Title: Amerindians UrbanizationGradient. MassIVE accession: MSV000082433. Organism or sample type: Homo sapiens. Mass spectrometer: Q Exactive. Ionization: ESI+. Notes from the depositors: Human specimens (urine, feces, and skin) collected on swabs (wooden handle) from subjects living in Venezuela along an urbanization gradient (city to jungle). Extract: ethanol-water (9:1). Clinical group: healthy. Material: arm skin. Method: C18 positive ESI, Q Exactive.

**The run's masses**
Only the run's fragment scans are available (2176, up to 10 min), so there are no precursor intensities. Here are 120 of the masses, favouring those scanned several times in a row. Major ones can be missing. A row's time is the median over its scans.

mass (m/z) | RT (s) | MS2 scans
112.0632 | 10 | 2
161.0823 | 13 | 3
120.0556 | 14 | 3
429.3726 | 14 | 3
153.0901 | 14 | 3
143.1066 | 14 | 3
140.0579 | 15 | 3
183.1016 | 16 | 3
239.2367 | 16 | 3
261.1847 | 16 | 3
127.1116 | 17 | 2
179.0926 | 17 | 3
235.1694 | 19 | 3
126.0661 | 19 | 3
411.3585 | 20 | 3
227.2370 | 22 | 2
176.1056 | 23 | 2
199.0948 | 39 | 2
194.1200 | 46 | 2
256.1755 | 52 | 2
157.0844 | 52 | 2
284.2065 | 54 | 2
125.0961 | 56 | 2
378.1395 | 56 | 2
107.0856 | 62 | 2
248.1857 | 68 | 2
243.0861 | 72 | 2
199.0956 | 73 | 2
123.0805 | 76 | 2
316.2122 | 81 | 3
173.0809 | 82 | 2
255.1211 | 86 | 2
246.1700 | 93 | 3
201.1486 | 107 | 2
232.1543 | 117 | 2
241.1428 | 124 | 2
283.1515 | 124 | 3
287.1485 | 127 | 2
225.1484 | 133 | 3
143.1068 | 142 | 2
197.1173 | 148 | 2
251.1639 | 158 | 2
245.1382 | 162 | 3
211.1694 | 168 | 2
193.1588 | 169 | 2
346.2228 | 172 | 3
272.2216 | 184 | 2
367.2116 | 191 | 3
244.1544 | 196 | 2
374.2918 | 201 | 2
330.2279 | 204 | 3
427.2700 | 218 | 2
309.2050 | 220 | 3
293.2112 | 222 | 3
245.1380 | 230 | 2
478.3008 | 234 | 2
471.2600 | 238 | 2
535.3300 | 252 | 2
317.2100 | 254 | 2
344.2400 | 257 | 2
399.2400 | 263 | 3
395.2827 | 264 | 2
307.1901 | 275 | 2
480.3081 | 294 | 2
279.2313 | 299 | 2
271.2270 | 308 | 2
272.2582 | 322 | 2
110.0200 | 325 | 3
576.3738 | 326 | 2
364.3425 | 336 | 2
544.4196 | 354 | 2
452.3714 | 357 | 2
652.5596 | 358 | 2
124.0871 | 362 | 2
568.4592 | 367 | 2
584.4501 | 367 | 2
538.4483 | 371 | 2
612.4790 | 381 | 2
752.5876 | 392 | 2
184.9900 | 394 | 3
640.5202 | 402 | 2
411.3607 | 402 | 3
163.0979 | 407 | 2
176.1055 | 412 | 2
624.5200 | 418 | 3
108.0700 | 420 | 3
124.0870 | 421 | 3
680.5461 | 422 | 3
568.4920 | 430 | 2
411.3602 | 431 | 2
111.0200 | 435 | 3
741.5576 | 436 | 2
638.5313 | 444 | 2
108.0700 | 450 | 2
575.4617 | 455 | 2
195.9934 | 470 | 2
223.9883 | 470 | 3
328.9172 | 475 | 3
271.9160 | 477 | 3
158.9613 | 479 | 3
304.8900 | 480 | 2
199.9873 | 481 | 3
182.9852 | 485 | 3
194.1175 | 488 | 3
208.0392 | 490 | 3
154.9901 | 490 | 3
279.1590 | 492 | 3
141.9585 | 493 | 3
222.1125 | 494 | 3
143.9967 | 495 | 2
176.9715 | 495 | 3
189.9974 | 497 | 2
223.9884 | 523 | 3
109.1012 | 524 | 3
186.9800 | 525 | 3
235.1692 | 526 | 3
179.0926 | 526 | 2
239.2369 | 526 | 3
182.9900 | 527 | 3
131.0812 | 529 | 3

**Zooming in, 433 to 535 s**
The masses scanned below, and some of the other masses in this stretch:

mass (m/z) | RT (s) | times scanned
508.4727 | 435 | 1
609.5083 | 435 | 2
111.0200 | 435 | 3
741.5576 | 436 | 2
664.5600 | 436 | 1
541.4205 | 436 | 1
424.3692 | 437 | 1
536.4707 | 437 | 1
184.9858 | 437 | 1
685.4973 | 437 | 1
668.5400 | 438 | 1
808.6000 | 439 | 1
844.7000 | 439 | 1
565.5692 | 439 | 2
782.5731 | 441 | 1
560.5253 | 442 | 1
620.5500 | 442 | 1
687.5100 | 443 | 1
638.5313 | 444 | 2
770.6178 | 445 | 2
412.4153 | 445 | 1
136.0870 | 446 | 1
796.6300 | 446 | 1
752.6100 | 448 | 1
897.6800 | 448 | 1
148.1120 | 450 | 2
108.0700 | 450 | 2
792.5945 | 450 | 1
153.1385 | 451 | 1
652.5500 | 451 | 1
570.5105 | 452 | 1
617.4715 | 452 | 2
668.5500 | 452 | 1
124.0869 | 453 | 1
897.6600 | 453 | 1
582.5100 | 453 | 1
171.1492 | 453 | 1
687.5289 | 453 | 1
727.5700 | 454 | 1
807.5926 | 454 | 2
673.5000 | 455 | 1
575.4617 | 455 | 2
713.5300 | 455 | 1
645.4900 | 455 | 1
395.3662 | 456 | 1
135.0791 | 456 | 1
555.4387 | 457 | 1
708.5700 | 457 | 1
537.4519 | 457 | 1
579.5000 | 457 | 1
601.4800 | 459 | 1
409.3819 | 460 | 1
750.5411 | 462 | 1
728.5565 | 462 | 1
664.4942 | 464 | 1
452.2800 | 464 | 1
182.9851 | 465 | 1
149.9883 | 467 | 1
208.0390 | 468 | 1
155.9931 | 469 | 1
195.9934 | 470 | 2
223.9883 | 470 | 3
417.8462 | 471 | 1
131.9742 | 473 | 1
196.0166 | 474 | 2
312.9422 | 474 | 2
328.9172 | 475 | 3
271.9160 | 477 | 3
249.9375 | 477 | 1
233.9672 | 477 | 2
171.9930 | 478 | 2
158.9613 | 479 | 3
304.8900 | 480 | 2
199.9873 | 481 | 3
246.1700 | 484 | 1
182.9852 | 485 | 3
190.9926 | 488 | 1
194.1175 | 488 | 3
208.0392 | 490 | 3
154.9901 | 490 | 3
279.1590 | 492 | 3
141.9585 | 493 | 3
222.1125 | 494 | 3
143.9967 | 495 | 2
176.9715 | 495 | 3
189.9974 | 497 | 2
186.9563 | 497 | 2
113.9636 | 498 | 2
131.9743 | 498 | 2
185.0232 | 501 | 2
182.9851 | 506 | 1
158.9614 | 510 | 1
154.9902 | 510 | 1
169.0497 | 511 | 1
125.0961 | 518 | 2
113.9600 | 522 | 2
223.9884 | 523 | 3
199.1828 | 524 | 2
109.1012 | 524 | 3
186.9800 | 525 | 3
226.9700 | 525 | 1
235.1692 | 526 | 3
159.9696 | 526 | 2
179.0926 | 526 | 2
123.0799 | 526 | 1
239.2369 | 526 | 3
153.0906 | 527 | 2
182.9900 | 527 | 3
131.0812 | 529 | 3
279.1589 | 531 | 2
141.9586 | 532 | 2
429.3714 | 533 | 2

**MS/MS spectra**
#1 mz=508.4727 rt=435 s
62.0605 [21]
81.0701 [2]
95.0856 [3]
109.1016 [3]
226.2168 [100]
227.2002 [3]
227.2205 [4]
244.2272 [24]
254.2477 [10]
Ion formula C32H62NO3+; adduct and structure open.
Assigned peaks:
254.2477: C16H32NO+
244.2272: C14H30NO2+
226.2168: C14H28NO+
62.0605: C2H8NO+

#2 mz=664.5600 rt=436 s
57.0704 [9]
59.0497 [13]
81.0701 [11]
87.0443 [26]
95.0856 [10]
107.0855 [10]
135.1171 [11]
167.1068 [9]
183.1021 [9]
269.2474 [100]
Small ions: 135.1171 C10H15+, 107.0855 C8H11+, 95.0856 C7H11+, 87.0443 C4H7O2+, 81.0701 C6H9+, 59.0497 C3H7O+, 57.0704 C4H9+.

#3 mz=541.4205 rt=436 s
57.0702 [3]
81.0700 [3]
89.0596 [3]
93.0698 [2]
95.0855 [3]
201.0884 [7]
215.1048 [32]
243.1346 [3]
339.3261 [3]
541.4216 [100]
Small ions: 95.0855 C7H11+, 93.0698 C7H9+, 89.0596 C4H9O2+, 81.0700 C6H9+, 57.0702 C4H9+.

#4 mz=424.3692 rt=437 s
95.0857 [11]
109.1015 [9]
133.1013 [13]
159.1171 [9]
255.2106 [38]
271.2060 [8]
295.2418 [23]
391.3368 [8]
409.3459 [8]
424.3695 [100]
Small ions: 159.1171 C12H15+, 109.1015 C8H13+, 95.0857 C7H11+. Formula candidates: C28H46N3+, score 0.15.

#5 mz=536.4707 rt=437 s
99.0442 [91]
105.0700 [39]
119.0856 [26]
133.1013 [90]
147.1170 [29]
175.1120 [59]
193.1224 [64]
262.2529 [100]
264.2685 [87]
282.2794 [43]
Small ions: 147.1170 C11H15+, 119.0856 C9H11+, 105.0700 C8H9+, 99.0442 C5H7O2+.

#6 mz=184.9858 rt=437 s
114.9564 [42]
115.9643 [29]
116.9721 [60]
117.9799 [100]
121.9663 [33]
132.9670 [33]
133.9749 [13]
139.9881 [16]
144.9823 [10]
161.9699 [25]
Reads as inorganic or metal-containing ion.

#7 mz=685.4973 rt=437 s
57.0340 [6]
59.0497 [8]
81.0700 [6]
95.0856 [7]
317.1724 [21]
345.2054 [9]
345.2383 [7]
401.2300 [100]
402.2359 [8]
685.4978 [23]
Small ions: 95.0856 C7H11+, 81.0700 C6H9+, 59.0497 C3H7O+, 57.0340 C3H5O+.

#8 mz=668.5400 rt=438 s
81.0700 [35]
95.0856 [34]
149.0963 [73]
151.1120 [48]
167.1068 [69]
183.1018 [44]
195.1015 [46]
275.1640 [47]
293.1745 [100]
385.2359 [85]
Small ions: 151.1120 C10H15O+, 149.0963 C10H13O+, 95.0856 C7H11+, 81.0700 C6H9+.

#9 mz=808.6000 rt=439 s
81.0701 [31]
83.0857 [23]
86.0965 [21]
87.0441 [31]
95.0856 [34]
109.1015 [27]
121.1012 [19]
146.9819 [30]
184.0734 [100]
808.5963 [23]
Small ions: 109.1015 C8H13+, 95.0856 C7H11+, 87.0441 C4H7O2+, 86.0965 C5H12N+, 83.0857 C6H11+, 81.0701 C6H9+.

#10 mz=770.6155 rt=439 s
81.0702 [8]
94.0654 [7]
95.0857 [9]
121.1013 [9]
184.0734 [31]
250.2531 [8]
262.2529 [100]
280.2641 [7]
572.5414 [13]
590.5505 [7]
Small ions: 95.0857 C7H11+, 94.0654 C6H8N+, 81.0702 C6H9+.

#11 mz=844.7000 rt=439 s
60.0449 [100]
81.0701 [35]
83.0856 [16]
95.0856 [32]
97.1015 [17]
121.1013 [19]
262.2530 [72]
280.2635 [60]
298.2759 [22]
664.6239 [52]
Small ions: 97.1015 C7H13+, 95.0856 C7H11+, 83.0856 C6H11+, 81.0701 C6H9+, 60.0449 C2H6NO+.

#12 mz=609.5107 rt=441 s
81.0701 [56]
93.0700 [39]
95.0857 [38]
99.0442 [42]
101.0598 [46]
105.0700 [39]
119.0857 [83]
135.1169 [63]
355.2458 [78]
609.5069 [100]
Small ions: 135.1169 C10H15+, 119.0857 C9H11+, 105.0700 C8H9+, 101.0598 C5H9O2+, 99.0442 C5H7O2+, 95.0857 C7H11+, 93.0700 C7H9+, 81.0701 C6H9+.

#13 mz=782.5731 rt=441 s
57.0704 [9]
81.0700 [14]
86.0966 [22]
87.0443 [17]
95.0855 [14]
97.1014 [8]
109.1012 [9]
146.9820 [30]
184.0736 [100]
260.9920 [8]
Small ions: 109.1012 C8H13+, 97.1014 C7H13+, 95.0855 C7H11+, 87.0443 C4H7O2+, 86.0966 C5H12N+, 81.0700 C6H9+, 57.0704 C4H9+.

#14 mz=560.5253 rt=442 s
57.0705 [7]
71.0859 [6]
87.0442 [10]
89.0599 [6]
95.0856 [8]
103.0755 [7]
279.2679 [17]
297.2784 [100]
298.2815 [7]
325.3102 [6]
Formula candidates: C33H70NO5+, score 0.70. The first would be C33H66O5 as [M+NH4]+. If C33H70NO5+: assigned ions: 297.2784 C19H37O2+, 279.2679 C19H35O+, 103.0755 C5H11O2+, 95.0856 C7H11+, 87.0442 C4H7O2+, 71.0859 C5H11+, 57.0705 C4H9+.

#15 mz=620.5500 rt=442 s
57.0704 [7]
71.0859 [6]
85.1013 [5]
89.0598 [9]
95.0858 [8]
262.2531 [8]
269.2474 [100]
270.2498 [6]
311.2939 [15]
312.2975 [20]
Small ions: 95.0858 C7H11+, 89.0598 C4H9O2+, 71.0859 C5H11+, 57.0704 C4H9+.

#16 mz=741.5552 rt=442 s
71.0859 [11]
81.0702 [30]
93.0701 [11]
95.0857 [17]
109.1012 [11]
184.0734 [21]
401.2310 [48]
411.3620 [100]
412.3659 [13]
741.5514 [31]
A weak lead: SM 34:1;O3, C39H79N2O7P, [M+Na]+. This ion alone may not settle the call.
Assigned peaks:
741.5514: precursor
109.1012: C8H13+
95.0857: C7H11+
93.0701: C7H9+
81.0702: C6H9+
71.0859: C5H11+

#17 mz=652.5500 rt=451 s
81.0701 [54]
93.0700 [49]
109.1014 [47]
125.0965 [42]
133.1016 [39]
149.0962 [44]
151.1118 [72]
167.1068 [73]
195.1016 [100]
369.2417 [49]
Tentative composition C37H75NNaO6+. This ion alone may not settle the call.
Assigned peaks:
195.1016: C11H15O3+
167.1068: C10H15O2+
151.1118: C10H15O+
149.0962: C10H13O+
109.1014: C8H13+
93.0700: C7H9+
81.0701: C6H9+

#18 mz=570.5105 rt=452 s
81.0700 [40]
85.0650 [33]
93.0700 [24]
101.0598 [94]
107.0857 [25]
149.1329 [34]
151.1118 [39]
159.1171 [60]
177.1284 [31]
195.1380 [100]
Tentative composition C34H68NO5+. A better scan would help confirm this.
Assigned peaks:
195.1380: C12H19O2+
177.1284: C12H17O+
159.1171: C12H15+
151.1118: C10H15O+
149.1329: C11H17+
107.0857: C8H11+
101.0598: C5H9O2+
93.0700: C7H9+
85.0650: C5H9O+
81.0700: C6H9+

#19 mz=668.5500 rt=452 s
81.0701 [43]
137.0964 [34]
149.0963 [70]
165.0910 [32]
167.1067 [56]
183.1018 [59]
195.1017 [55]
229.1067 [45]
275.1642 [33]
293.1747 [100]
Small ions: 149.0963 C10H13O+, 137.0964 C9H13O+, 81.0701 C6H9+.

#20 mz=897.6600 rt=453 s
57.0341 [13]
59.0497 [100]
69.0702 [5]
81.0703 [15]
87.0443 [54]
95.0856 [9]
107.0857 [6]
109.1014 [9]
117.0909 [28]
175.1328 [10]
Small ions: 117.0909 C6H13O2+, 109.1014 C8H13+, 107.0857 C8H11+, 95.0856 C7H11+, 87.0443 C4H7O2+, 81.0703 C6H9+, 69.0702 C5H9+, 59.0497 C3H7O+, 57.0341 C3H5O+.

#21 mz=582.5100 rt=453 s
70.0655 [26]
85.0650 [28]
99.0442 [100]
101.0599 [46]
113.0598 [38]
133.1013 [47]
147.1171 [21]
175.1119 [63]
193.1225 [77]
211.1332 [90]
Tentative composition C35H68NO5+. This ion alone may not settle the call.
Assigned peaks:
211.1332: C12H19O3+
193.1225: C12H17O2+
175.1119: C12H15O+
147.1171: C11H15+
113.0598: C6H9O2+
101.0599: C5H9O2+
99.0442: C5H7O2+
85.0650: C5H9O+
70.0655: C4H8N+

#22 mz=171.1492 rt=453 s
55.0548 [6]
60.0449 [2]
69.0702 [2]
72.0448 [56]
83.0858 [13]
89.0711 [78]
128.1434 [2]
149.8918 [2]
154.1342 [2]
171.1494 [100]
Likely formula C9H18N2O ([M+H]+, ion C9H19N2O+).
Assigned peaks:
171.1494: precursor
89.0711: C3H9N2O+ loss of C6H10
83.0858: C6H11+ loss of C3H8N2O
72.0448: C3H6NO+ loss of C6H13N
55.0548: C4H7+ loss of C5H12N2O
Possible structures for C9H18N2O [M+H]+ (probability):
28% 3-Cyclohexyl-1,1-dimethylurea, CN(C)C(=O)NC1CCCCC1
72% none of these

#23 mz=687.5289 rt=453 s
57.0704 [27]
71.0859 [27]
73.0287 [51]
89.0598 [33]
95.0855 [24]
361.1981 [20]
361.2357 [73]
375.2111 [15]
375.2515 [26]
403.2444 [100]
Small ions: 95.0855 C7H11+, 89.0598 C4H9O2+, 73.0287 C3H5O2+, 71.0859 C5H11+, 57.0704 C4H9+. Possible markers: 89.0598 (polyethylene glycol unit).

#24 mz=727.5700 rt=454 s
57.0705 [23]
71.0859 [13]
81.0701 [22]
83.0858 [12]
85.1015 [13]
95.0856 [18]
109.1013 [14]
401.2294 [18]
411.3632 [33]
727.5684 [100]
Small ions: 109.1013 C8H13+, 95.0856 C7H11+, 85.1015 C6H13+, 83.0858 C6H11+, 81.0701 C6H9+, 71.0859 C5H11+, 57.0705 C4H9+.

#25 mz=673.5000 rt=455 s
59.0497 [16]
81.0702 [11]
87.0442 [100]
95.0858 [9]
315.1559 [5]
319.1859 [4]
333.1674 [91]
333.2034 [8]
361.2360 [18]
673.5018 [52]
Tentative composition C37H71NO7P+. The selected precursor is its M+1 isotope peak.

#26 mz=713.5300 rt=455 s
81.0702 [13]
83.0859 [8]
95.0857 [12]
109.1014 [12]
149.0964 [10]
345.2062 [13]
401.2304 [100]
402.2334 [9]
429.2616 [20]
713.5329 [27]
Small ions: 149.0964 C10H13O+, 109.1014 C8H13+, 95.0857 C7H11+, 83.0859 C6H11+, 81.0702 C6H9+.

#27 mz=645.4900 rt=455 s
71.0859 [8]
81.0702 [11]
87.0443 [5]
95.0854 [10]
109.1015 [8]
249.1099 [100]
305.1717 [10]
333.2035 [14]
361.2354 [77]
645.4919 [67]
Small ions: 109.1015 C8H13+, 95.0854 C7H11+, 87.0443 C4H7O2+, 81.0702 C6H9+, 71.0859 C5H11+.

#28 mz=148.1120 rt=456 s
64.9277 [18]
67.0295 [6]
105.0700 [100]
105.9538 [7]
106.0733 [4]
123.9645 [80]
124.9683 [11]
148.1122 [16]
Tentative composition C10H14N+. This spectrum alone may not be enough to confirm it.

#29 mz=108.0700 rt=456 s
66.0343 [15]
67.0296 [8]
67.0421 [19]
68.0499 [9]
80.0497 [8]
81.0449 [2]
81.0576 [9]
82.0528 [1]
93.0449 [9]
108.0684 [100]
Small ions: 93.0449 C5H5N2+, 81.0449 C4H5N2+, 80.0497 C5H6N+, 68.0499 C4H6N+, 67.0296 C3H3N2+, 66.0343 C4H4N+.

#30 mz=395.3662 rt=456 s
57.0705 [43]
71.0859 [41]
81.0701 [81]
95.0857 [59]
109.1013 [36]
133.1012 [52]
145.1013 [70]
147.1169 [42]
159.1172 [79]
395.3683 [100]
Likely formula C29H50O2 ([M+H-2H2O]+, ion C29H47+).
Assigned peaks:
395.3683: precursor
159.1172: C12H15+
147.1169: C11H15+
145.1013: C11H13+
109.1013: C8H13+
95.0857: C7H11+
81.0701: C6H9+
71.0859: C5H11+
57.0705: C4H9+

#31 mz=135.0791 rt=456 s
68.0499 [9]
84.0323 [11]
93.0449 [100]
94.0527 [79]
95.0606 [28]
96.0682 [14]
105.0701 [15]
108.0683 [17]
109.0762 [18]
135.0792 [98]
Losses from the precursor: HCN to 108.0683. Small ions: 105.0701 C8H9+, 95.0606 C5H7N2+, 93.0449 C5H5N2+, 68.0499 C4H6N+.

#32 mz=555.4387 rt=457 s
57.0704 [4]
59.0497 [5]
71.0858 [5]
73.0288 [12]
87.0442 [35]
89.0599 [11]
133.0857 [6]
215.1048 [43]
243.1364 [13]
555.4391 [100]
Small ions: 89.0599 C4H9O2+, 87.0442 C4H7O2+, 73.0288 C3H5O2+, 71.0858 C5H11+, 59.0497 C3H7O+, 57.0704 C4H9+. Possible markers: 89.0599 (polyethylene glycol unit).

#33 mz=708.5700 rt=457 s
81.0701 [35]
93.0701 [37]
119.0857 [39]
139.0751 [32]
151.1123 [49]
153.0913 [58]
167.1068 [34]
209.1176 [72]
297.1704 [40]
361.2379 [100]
Tentative composition C38H80N2O7P+. The selected precursor is its M+1 isotope peak.

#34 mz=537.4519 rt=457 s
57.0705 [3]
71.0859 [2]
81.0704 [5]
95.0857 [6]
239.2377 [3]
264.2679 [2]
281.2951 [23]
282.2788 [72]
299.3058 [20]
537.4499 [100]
Small ions: 95.0857 C7H11+, 81.0704 C6H9+.

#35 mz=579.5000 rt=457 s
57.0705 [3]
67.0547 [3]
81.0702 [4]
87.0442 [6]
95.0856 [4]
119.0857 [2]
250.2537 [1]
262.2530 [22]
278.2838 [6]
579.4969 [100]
Small ions: 119.0857 C9H11+, 95.0856 C7H11+, 87.0442 C4H7O2+, 81.0702 C6H9+, 67.0547 C5H7+, 57.0705 C4H9+.

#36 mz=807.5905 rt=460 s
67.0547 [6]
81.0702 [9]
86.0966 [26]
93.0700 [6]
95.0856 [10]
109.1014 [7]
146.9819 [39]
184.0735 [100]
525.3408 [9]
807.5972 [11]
Small ions: 109.1014 C8H13+, 95.0856 C7H11+, 93.0700 C7H9+, 86.0966 C5H12N+, 81.0702 C6H9+, 67.0547 C5H7+.

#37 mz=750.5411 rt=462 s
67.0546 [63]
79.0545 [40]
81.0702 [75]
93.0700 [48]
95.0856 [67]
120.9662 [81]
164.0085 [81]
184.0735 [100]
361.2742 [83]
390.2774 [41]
Ion formula C41H78NNaO7P+; adduct and structure open. Class: Glycerophospholipids. This ion alone may not settle the call.
Assigned peaks:
361.2742: C23H37O3+
164.0085: C2H8NNaO4P+
95.0856: C7H11+
93.0700: C7H9+
81.0702: C6H9+
79.0545: C6H7+
67.0546: C5H7+

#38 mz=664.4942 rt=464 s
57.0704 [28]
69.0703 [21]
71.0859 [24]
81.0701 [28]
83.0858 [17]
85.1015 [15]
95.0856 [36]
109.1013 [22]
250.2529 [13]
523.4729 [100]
Ion formula C35H71NO8P+; adduct and structure open. Class: Glycerophospholipids.
Assigned peaks:
523.4729: C33H63O4+ loss of C2H8NO4P
250.2529: C17H32N+
109.1013: C8H13+
95.0856: C7H11+
85.1015: C6H13+
83.0858: C6H11+
81.0701: C6H9+
71.0859: C5H11+
69.0703: C5H9+
57.0704: C4H9+

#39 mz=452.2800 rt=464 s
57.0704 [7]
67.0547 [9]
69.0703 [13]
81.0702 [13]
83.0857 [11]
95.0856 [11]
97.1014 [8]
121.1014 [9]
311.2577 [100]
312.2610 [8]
Formula candidates: C28H38NO4+, score 0.87. If C28H38NO4+: assigned product ions: 97.1014 C7H13+, 95.0856 C7H11+, 83.0857 C6H11+, 81.0702 C6H9+, 69.0703 C5H9+, 67.0547 C5H7+, 57.0704 C4H9+.

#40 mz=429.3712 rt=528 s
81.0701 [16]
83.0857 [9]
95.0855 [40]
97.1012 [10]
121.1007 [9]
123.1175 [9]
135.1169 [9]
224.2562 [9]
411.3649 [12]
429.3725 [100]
Likely formula C29H48O2 ([M+H]+, ion C29H49O2+). Class: Steroids and steroid derivatives. A better scan would help confirm this.
Assigned peaks:
429.3725: precursor
135.1169: C10H15+
123.1175: C9H15+
97.1012: C7H13+
95.0855: C7H11+
83.0857: C6H11+
81.0701: C6H9+
Possible structures for C29H48O2 [M+H]+ (probability):
24% CCC(CCC(C)C1CCC2C3C(=O)C=C4CC(O)CCC4(C)C3CCC12C)C(C)C
7% Stigmastane-3,6-dione, CCC(CCC(C)C1CCC2C3CC(=O)C4CC(=O)CCC4(C)C3CCC12C)C(C)C
5% CCC(CCC(C)C1CCC2C3C(C=O)=C4CC(O)CCC4(C)C3CCC12C)C(C)C
3% CCC(CCC(C)C1CCC2C3C(=O)C(=O)C4CCCCC4(C)C3CCC12C)C(C)C
3% CC(C)C(C)CCCC(C)C1CCC2C3CC=C4CC(=O)C(O)CC4(C)C3CCC12C
58% none of these

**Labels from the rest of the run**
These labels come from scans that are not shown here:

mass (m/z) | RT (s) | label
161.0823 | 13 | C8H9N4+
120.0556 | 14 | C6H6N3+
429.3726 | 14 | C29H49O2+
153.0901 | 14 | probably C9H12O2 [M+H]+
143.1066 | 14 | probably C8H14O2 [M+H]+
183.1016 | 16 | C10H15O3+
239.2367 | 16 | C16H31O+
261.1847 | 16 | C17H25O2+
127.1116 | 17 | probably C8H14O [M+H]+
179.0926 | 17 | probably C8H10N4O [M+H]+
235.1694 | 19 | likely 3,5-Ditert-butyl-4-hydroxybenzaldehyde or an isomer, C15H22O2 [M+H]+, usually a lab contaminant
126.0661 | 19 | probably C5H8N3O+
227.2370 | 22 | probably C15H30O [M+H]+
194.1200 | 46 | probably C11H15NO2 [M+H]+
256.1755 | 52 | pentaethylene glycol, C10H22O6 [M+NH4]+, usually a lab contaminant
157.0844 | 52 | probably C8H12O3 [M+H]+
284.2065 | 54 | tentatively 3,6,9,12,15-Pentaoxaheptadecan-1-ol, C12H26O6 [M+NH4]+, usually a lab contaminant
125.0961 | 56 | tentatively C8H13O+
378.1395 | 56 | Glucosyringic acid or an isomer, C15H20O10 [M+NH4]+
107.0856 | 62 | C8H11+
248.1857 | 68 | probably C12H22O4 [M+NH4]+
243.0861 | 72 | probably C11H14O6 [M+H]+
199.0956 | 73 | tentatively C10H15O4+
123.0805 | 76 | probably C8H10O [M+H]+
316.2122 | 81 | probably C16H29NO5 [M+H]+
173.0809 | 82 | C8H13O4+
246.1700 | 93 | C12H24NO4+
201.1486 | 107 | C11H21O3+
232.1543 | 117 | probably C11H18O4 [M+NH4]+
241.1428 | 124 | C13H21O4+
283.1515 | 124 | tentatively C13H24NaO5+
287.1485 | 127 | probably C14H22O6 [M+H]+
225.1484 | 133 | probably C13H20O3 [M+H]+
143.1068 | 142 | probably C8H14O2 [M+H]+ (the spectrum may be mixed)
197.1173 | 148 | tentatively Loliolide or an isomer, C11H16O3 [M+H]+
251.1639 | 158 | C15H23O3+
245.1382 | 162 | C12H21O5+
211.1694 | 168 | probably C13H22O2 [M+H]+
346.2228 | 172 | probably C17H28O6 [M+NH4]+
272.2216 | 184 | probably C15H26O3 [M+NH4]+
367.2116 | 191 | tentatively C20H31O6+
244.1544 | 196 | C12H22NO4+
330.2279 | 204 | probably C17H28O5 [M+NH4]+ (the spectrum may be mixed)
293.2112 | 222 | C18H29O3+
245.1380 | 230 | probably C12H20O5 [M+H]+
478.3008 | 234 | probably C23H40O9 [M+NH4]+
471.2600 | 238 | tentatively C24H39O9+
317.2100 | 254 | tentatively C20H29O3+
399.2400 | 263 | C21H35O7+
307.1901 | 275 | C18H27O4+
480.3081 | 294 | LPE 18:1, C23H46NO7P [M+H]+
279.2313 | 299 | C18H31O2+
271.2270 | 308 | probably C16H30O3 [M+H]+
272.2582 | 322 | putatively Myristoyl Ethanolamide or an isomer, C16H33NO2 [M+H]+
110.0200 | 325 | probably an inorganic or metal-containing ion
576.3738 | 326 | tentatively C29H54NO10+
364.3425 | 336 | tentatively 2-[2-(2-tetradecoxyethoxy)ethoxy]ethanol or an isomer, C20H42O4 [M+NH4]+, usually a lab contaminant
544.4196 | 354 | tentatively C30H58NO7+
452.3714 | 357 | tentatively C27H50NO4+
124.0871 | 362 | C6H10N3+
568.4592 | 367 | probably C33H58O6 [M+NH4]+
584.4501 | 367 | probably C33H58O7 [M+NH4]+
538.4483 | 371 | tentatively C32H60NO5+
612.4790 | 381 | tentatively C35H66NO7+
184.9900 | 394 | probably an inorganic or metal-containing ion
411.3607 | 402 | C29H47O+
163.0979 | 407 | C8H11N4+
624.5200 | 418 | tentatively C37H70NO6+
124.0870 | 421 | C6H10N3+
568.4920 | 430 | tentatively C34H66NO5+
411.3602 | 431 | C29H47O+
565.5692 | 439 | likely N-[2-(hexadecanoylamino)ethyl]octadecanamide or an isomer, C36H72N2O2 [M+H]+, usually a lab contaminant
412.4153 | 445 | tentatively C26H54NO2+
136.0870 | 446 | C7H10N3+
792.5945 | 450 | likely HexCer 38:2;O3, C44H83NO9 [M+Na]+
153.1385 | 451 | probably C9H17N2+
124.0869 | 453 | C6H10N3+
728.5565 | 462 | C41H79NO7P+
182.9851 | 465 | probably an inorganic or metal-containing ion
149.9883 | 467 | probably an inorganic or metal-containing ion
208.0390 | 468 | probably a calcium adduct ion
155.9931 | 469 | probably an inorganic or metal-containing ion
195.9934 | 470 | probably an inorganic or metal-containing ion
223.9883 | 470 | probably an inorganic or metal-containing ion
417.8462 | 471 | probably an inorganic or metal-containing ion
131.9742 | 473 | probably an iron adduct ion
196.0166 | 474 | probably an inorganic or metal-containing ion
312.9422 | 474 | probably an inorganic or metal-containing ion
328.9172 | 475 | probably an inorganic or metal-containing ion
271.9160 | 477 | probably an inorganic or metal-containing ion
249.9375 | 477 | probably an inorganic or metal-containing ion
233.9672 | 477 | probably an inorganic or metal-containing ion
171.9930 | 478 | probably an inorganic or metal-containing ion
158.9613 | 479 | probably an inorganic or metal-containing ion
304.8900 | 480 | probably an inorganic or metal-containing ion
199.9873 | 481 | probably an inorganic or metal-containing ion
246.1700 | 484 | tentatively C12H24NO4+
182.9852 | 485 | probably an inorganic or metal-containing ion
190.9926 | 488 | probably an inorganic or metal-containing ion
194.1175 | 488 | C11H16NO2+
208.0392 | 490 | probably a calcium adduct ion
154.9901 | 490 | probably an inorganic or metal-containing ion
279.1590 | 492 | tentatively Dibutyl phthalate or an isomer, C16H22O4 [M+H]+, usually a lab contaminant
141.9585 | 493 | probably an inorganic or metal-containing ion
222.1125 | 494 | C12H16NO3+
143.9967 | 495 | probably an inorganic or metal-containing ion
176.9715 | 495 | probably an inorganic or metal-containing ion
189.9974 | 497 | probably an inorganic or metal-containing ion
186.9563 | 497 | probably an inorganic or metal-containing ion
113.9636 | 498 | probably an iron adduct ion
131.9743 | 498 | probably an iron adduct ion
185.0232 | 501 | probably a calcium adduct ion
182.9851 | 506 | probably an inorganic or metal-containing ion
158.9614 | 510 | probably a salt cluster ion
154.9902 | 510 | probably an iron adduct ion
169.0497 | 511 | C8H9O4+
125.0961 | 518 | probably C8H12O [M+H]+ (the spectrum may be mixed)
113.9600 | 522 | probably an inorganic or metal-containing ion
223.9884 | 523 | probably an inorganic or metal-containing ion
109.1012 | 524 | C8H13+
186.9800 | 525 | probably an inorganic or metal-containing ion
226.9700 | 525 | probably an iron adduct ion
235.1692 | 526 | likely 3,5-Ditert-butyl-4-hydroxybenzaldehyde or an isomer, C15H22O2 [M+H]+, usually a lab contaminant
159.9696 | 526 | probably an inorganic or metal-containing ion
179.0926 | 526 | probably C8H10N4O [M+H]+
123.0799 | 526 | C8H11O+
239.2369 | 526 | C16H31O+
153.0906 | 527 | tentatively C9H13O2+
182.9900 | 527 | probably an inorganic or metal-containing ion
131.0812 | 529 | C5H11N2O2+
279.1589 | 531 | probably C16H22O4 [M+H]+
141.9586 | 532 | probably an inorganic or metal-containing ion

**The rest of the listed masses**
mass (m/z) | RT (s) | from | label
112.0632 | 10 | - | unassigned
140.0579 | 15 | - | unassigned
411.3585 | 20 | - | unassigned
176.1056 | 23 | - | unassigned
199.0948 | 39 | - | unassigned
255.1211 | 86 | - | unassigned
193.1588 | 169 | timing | probably [M+H-H2O]+ of the molecule that gives 211.1694 (C13H22O2)
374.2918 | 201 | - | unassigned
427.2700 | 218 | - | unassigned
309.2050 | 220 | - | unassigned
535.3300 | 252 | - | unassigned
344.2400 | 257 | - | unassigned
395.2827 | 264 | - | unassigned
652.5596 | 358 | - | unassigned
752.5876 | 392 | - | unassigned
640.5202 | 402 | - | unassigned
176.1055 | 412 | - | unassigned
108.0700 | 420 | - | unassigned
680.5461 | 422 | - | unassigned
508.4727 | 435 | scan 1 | C32H62NO3+
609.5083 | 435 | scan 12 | unassigned
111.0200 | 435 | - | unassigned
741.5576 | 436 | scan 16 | tentatively SM 34:1;O3, C39H79N2O7P [M+Na]+
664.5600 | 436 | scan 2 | unassigned
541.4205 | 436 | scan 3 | unassigned
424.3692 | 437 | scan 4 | unassigned
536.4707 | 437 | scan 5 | unassigned
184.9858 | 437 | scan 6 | probably an inorganic or metal-containing ion
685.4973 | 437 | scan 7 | unassigned
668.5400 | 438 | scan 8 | unassigned
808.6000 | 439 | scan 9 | unassigned
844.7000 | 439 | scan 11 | unassigned
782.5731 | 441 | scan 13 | unassigned
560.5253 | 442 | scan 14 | unassigned
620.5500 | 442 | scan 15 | unassigned
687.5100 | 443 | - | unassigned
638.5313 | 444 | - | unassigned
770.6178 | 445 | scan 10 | unassigned
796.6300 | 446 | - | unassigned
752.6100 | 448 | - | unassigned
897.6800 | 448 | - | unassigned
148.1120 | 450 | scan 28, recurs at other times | tentatively C10H14N+ (perhaps background, or a peak's tail)
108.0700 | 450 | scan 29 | unassigned
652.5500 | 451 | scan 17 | tentatively C37H75NNaO6+
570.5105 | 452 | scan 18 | tentatively C34H68NO5+
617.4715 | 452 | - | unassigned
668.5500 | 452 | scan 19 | unassigned
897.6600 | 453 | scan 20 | unassigned
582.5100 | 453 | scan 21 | tentatively C35H68NO5+
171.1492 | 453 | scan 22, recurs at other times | probably C9H18N2O [M+H]+ (perhaps background, or a peak's tail)
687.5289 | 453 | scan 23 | unassigned
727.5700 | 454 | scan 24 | unassigned
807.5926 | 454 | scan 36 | unassigned
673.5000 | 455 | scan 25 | perhaps an isotope peak of C37H71NO7P+
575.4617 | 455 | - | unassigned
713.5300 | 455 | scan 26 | unassigned
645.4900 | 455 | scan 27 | unassigned
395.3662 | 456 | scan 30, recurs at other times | probably C29H50O2 [M+H-2H2O]+ (perhaps background, or a peak's tail)
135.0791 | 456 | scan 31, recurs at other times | unassigned (perhaps background, or a peak's tail)
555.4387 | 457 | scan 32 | unassigned
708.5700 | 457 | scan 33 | perhaps an isotope peak of C38H80N2O7P+
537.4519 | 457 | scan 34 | unassigned
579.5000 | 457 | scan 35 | unassigned
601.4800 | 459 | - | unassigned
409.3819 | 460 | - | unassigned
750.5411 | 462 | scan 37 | probably C41H78NNaO7P+
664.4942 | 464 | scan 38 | C35H71NO8P+
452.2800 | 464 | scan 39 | unassigned
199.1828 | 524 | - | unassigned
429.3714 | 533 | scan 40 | probably C29H48O2 [M+H]+

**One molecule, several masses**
- At 168 s, 2 masses probably come from one molecule, C13H22O2: 211.1694 [M+H]+ and 193.1588 [M+H-H2O]+.